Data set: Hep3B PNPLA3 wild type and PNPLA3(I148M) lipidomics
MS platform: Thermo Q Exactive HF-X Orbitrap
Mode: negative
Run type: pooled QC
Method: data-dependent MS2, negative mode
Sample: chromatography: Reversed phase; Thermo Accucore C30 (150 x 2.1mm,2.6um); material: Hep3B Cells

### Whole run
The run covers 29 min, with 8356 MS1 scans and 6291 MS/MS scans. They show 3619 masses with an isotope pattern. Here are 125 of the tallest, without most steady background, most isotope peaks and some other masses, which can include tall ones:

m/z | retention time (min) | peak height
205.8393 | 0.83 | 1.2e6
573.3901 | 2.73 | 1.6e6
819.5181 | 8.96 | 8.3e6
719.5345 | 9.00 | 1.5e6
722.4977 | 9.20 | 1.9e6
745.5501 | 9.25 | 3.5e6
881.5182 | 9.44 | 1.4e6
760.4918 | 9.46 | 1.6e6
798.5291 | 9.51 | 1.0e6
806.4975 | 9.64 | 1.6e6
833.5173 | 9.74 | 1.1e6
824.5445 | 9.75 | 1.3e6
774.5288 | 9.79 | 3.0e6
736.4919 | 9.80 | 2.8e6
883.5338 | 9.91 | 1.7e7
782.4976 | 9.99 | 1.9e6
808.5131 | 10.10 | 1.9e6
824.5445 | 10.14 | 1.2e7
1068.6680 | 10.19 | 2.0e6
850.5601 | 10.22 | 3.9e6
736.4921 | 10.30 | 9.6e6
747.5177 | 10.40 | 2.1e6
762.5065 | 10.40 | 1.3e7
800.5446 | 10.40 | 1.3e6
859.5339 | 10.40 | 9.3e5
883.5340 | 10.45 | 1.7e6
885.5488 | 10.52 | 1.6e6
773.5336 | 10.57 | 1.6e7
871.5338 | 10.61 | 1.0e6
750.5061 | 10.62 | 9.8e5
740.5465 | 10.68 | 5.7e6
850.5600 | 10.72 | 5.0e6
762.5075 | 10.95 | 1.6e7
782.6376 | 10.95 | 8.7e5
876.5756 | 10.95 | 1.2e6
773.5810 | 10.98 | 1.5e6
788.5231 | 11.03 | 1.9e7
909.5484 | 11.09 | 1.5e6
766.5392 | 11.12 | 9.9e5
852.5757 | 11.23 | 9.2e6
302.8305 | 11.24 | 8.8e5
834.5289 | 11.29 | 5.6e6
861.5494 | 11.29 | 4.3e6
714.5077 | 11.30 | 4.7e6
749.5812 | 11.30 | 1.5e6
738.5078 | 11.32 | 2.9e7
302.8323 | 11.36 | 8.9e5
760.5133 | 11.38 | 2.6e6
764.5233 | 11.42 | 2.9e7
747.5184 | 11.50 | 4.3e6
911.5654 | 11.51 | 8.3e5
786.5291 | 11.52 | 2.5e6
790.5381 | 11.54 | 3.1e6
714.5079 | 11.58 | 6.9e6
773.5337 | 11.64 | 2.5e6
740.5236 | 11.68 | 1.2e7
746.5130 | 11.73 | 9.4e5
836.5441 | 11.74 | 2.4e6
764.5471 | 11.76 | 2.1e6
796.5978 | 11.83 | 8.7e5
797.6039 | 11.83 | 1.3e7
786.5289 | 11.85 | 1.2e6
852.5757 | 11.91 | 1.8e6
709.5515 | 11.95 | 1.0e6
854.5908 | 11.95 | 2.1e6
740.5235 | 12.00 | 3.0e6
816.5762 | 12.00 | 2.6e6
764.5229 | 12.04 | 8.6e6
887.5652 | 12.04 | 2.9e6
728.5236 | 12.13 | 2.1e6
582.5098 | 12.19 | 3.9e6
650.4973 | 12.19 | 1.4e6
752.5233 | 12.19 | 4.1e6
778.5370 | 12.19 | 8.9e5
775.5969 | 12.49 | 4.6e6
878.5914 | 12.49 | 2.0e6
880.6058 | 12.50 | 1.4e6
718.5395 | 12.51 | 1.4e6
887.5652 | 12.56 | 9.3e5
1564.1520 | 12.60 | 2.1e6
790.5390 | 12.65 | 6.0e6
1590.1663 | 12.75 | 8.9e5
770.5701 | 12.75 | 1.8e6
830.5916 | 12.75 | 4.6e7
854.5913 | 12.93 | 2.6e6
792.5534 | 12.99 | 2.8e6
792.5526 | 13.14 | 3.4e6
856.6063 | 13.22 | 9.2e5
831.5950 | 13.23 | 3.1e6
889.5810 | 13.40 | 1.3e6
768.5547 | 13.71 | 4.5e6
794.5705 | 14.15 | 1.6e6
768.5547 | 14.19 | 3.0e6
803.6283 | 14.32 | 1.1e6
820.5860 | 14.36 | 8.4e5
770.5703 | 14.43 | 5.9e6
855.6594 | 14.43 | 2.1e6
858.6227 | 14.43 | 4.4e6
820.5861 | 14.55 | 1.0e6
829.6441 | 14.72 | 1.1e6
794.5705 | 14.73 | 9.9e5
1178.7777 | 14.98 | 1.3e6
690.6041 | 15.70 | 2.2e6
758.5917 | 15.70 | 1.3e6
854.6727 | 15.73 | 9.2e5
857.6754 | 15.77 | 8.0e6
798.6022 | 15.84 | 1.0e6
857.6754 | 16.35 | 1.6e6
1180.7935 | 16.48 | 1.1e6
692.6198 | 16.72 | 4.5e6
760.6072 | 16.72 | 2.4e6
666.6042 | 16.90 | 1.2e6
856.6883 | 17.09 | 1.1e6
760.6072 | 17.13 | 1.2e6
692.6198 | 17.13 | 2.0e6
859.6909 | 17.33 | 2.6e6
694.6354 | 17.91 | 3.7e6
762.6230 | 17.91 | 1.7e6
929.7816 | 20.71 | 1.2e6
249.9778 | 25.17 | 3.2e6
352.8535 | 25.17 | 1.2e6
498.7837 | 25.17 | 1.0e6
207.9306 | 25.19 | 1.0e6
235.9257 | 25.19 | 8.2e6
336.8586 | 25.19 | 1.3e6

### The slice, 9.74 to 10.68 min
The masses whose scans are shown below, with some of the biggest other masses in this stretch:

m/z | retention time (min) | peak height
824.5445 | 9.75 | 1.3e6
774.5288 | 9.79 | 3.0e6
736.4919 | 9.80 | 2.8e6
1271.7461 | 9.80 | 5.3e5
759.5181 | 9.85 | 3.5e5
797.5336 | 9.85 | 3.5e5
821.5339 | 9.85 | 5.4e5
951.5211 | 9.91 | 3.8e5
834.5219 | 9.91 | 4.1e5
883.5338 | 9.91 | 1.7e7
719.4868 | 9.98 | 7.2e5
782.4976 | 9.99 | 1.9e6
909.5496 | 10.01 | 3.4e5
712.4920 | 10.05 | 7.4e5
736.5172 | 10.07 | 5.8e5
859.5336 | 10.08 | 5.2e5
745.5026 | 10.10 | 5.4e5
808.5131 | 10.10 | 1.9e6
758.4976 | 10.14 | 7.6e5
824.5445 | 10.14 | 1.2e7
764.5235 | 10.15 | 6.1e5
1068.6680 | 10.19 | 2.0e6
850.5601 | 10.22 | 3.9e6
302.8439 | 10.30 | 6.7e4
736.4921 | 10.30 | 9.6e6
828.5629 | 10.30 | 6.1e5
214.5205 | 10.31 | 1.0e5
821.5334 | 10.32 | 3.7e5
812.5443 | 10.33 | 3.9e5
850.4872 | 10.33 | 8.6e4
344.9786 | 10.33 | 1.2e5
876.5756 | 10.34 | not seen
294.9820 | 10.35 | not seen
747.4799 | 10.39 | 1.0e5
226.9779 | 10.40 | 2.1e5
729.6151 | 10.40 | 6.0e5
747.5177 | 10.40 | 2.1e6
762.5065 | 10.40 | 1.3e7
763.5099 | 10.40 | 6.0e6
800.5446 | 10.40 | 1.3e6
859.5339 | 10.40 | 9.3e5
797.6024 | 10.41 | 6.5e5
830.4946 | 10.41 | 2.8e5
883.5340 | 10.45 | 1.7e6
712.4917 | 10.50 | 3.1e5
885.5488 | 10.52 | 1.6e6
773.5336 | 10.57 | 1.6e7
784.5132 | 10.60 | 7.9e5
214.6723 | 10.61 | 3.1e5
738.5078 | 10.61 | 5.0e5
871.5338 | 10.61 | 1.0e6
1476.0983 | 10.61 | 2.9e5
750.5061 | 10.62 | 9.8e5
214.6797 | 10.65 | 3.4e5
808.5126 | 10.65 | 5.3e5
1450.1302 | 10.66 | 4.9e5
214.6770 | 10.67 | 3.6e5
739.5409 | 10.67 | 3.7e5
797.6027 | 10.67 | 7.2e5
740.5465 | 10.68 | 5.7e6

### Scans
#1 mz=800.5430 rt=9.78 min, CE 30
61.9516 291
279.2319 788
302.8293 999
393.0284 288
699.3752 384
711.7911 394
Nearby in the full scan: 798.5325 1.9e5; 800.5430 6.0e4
Tentative composition C43H79NO10P-. A better scan would help confirm this. Much of the strong signal is not assigned to this ion.

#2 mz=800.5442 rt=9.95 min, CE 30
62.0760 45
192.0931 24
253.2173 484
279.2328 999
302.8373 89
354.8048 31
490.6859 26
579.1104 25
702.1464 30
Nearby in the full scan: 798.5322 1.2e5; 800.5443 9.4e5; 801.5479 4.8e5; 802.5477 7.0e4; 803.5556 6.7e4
Probably PC 34:3, C42H78NO8P, as [M+HCOO]-.

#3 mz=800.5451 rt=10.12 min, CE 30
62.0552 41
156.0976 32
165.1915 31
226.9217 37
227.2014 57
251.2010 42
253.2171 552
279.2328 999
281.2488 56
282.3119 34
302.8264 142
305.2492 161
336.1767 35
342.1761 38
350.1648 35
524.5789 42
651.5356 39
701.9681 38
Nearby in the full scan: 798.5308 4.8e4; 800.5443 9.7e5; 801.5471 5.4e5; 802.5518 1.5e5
Probably PC 34:3, C42H78NO8P, as [M+HCOO]-. A better scan would help confirm this.

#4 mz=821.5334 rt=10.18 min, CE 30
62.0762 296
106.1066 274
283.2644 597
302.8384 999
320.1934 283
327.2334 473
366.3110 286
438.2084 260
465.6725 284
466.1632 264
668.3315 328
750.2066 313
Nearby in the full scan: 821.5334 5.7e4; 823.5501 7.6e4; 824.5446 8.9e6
Tentative composition C46H78O10P-. Much of the strong signal is not assigned to this ion.

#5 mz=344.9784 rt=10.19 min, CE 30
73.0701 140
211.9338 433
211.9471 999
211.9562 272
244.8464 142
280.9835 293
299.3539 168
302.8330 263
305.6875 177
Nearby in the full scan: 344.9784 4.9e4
Reads as inorganic or metal-containing ion.

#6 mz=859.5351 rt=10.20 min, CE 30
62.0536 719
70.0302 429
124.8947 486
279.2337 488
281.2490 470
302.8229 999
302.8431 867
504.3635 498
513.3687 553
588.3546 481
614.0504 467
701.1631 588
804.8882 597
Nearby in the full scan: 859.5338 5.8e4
Tentative composition C45H80O13P-. A better scan would help confirm this. Much of the strong signal is not assigned to this ion.

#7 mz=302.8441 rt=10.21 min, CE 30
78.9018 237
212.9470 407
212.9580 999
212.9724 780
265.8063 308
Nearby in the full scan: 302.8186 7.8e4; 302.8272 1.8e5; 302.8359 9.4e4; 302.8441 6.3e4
Reads as inorganic or metal-containing ion. The spectrum may be mixed.

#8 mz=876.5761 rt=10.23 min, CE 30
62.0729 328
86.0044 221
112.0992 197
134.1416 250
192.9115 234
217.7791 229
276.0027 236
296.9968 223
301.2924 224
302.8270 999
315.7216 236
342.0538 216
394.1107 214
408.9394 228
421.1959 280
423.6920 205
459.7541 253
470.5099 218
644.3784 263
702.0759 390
Tentative composition C49H83NO10P-. Much of the strong signal is not assigned to this ion.

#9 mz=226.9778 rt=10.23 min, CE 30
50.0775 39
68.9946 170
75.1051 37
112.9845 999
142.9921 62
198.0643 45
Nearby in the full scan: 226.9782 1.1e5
Tentative composition C4HF6O4-.

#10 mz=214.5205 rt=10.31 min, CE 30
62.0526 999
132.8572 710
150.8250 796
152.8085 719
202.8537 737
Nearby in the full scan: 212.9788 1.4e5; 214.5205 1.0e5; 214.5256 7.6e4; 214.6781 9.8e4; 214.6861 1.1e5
Reads as inorganic or metal-containing ion. The spectrum may be mixed.

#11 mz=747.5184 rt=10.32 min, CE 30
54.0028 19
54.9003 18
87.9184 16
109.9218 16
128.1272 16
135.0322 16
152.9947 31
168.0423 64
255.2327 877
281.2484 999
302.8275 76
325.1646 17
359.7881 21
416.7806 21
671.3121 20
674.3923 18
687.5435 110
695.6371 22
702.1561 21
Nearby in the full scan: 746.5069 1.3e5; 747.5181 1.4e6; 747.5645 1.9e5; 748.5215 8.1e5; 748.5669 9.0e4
Peaks explained: 281.2484 C18H33O2-, 255.2327 C16H31O2-. [M-H]- of PG 16:0_18:1, C40H77O10P (rule-based lipid annotation).

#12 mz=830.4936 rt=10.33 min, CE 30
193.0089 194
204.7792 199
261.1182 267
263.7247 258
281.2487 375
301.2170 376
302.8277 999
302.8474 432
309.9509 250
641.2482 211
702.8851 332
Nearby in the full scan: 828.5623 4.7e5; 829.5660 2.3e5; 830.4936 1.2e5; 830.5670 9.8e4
Tentative composition C44H74NNaO10P-. This ion alone may not settle the call. Much of the strong signal is not assigned to this ion.

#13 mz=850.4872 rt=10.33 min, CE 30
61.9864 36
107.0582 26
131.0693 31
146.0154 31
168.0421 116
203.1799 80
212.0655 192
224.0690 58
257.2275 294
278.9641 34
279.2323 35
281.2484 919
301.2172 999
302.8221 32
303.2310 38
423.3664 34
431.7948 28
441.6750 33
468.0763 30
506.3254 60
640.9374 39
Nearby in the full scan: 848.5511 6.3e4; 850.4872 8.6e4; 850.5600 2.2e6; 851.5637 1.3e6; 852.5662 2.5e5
Tentative composition C45H73NO12P-. The spectrum may be mixed.

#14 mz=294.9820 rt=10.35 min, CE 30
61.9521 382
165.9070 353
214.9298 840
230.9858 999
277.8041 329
Reads as inorganic or metal-containing ion.

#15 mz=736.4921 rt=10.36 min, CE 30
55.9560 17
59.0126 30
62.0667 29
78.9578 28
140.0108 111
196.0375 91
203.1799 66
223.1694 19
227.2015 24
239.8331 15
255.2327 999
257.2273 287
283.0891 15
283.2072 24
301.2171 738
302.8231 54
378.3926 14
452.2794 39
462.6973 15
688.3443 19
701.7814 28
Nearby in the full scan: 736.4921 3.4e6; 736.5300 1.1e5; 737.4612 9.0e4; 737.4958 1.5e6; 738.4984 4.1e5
phosphatidylethanolamine; PE 16:0_20:5; C41H72NO8P; [M-H]-.

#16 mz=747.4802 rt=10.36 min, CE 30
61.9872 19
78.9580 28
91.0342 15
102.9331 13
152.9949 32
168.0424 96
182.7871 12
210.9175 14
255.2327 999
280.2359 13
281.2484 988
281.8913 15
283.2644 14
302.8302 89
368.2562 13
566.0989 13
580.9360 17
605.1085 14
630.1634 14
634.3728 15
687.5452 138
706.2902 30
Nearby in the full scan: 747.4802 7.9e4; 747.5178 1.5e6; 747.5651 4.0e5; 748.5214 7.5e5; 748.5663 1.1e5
Formula candidates: C41H67N2O10-, score 0.35. The spectrum may be mixed.

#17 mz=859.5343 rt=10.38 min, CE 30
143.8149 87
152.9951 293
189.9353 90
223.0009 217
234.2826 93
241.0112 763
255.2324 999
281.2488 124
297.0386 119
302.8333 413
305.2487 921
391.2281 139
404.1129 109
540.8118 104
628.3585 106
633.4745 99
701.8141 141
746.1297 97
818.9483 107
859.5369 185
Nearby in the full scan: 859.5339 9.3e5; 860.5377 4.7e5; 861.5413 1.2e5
Fragments: 305.2487 C20H33O2-, 255.2324 C16H31O2-, 241.0112 C6H10O8P-, 152.9951 C3H6O5P-. The fragments point to phosphatidylinositol: PI 16:0_20:3, C45H81O13P, [M-H]-.

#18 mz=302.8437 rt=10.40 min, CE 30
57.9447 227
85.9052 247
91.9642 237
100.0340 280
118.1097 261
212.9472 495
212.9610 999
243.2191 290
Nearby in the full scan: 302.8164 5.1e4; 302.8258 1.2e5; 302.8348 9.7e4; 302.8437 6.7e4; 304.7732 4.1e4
Reads as inorganic or metal-containing ion. The spectrum may be mixed.

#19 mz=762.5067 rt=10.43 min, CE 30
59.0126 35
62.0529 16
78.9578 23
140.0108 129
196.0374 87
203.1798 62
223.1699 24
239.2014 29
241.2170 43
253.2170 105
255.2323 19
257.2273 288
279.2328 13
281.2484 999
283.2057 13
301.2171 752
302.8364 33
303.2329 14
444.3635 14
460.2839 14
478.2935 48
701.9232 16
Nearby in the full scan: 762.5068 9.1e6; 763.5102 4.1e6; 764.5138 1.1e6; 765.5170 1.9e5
Fragments: 301.2171 C20H29O2-, 281.2484 C18H33O2-, 257.2273 C19H29-, 140.0108 C2H7NO4P-. [M-H]- of PE 18:1_20:5, C43H74NO8P (rule-based lipid annotation). Double-bond positions are not determined.

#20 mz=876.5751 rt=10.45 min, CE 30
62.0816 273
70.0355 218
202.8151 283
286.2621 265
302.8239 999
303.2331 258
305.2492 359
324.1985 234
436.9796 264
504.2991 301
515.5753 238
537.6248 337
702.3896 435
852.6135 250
Tentative composition C49H83NO10P-. Much of the strong signal is not assigned to this ion.

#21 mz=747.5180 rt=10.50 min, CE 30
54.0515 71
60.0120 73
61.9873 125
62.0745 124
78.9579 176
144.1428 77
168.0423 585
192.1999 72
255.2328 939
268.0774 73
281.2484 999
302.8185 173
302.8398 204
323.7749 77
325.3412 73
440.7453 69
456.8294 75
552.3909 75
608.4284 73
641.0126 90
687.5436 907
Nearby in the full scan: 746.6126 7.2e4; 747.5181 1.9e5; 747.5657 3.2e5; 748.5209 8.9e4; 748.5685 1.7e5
Ion formula C40H76O10P-; adduct and structure open. Likely class: Glycerophospholipids. A better scan would help confirm this. The spectrum may be mixed.

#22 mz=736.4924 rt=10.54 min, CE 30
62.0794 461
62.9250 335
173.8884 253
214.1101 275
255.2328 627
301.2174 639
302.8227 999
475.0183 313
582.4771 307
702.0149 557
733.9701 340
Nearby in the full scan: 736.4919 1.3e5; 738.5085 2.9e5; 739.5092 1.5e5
Tentative composition C41H71NO8P-. Much of the strong signal is not assigned to this ion.

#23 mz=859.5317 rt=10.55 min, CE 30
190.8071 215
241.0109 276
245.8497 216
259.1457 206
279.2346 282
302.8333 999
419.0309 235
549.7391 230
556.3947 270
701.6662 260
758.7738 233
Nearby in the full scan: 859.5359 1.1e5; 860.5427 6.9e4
Tentative composition C45H80O13P-. A better scan would help confirm this. Much of the strong signal is not assigned to this ion.

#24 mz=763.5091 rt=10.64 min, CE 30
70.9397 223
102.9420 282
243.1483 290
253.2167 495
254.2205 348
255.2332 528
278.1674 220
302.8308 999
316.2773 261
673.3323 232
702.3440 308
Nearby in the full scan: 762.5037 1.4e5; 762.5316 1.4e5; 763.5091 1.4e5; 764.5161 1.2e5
Tentative composition C43H73NO8P-. What was isolated is the M+1 isotope of that ion.

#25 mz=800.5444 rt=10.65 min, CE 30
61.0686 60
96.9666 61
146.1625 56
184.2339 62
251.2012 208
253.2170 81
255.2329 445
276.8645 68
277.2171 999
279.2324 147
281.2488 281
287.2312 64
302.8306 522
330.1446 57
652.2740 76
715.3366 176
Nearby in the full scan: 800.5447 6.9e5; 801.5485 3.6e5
Fragments: 281.2488 C18H33O2-, 279.2324 C18H31O2-, 277.2171 C18H29O2-, 255.2329 C16H31O2-, 253.2170 C16H29O2-, 251.2012 C16H27O2-. C43H79NO10P-; most likely C42H78NO8P as [M+HCOO]-. No structure assigned. Likely class: Glycerophospholipids.

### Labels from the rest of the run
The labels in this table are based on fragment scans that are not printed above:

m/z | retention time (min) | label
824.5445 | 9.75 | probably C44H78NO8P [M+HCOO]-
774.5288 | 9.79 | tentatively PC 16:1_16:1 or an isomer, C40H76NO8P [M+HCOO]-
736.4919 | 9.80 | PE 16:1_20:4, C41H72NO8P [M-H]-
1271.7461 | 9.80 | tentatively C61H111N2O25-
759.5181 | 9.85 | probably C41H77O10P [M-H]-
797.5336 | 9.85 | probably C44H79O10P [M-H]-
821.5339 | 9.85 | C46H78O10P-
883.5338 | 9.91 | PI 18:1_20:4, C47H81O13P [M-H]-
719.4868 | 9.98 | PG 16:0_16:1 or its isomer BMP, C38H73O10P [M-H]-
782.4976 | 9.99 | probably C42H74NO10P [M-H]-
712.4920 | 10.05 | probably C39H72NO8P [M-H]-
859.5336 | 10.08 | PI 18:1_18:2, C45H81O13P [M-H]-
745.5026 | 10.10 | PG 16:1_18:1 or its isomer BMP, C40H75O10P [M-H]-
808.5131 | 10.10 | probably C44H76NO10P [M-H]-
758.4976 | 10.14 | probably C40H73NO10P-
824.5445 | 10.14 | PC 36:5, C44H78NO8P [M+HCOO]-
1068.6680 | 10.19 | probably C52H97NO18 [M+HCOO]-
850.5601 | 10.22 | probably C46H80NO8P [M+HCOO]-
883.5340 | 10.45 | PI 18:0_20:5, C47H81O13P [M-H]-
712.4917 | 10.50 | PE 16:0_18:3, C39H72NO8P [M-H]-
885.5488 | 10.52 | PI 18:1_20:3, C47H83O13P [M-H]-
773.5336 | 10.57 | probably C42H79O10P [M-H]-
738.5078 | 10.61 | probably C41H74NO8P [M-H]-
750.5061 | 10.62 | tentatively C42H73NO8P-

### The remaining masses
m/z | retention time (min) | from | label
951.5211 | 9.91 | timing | probably [M-H+HCOONa]- of the molecule that gives 883.5338 (PI 18:1_20:4)
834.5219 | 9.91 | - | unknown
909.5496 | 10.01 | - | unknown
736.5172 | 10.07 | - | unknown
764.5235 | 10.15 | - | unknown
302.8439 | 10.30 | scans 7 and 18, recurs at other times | probably an inorganic or metal-containing ion (perhaps background, or a peak's tail)
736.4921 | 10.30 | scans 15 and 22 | PE 16:0_20:5, C41H72NO8P [M-H]-
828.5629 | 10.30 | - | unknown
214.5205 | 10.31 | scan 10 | probably an inorganic or metal-containing ion
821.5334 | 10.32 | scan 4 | tentatively C46H78O10P- (the spectrum may be mixed)
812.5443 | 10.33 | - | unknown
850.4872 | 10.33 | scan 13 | tentatively C45H73NO12P- (the spectrum may be mixed)
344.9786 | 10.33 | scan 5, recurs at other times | probably an inorganic or metal-containing ion (perhaps background, or a peak's tail)
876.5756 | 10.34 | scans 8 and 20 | tentatively C49H83NO10P- (the spectrum may be mixed) (not in the survey scan, so doubtful)
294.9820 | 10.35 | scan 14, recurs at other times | probably an inorganic or metal-containing ion (not in the survey scan, so doubtful) (perhaps background, or a peak's tail)
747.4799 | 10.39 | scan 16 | unknown
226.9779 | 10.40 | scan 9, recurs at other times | tentatively C4HF6O4- (perhaps background, or a peak's tail)
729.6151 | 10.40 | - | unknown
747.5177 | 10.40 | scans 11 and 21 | PG 16:0_18:1 or its isomer BMP, C40H77O10P [M-H]-
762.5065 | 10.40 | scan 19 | PE 18:1_20:5, C43H74NO8P [M-H]-
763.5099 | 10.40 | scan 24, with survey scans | probably an isotope peak of 762.5065
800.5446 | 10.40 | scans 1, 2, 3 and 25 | likely PC 34:3, C42H78NO8P [M+HCOO]-
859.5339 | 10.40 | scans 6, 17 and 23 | PI 16:0_20:3, C45H81O13P [M-H]-
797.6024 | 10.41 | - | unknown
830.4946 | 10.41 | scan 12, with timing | probably [M-H+HCOONa]- of the molecule that gives 762.5065 (PE 18:1_20:5)
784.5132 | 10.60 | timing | probably [M+HCOO]- of the molecule that gives 738.5078 (C41H74NO8P)
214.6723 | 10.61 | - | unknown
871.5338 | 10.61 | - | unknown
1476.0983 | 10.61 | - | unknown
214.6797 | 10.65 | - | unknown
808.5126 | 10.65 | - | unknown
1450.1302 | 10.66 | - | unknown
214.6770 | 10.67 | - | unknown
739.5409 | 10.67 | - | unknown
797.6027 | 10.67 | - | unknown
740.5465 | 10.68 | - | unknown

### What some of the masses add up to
- At 9.91 min, 2 masses probably come from one molecule, PI 18:1_20:4 (C47H81O13P): 883.5338 [M-H]- and 951.5211 [M-H+HCOONa]-.
- At 10.40 min, 2 masses probably come from one molecule, PE 18:1_20:5 (C43H74NO8P): 762.5065 [M-H]- and 830.4946 [M-H+HCOONa]-.
- At 10.61 min, 2 masses probably come from one molecule, C41H74NO8P: 738.5078 [M-H]- and 784.5132 [M+HCOO]-.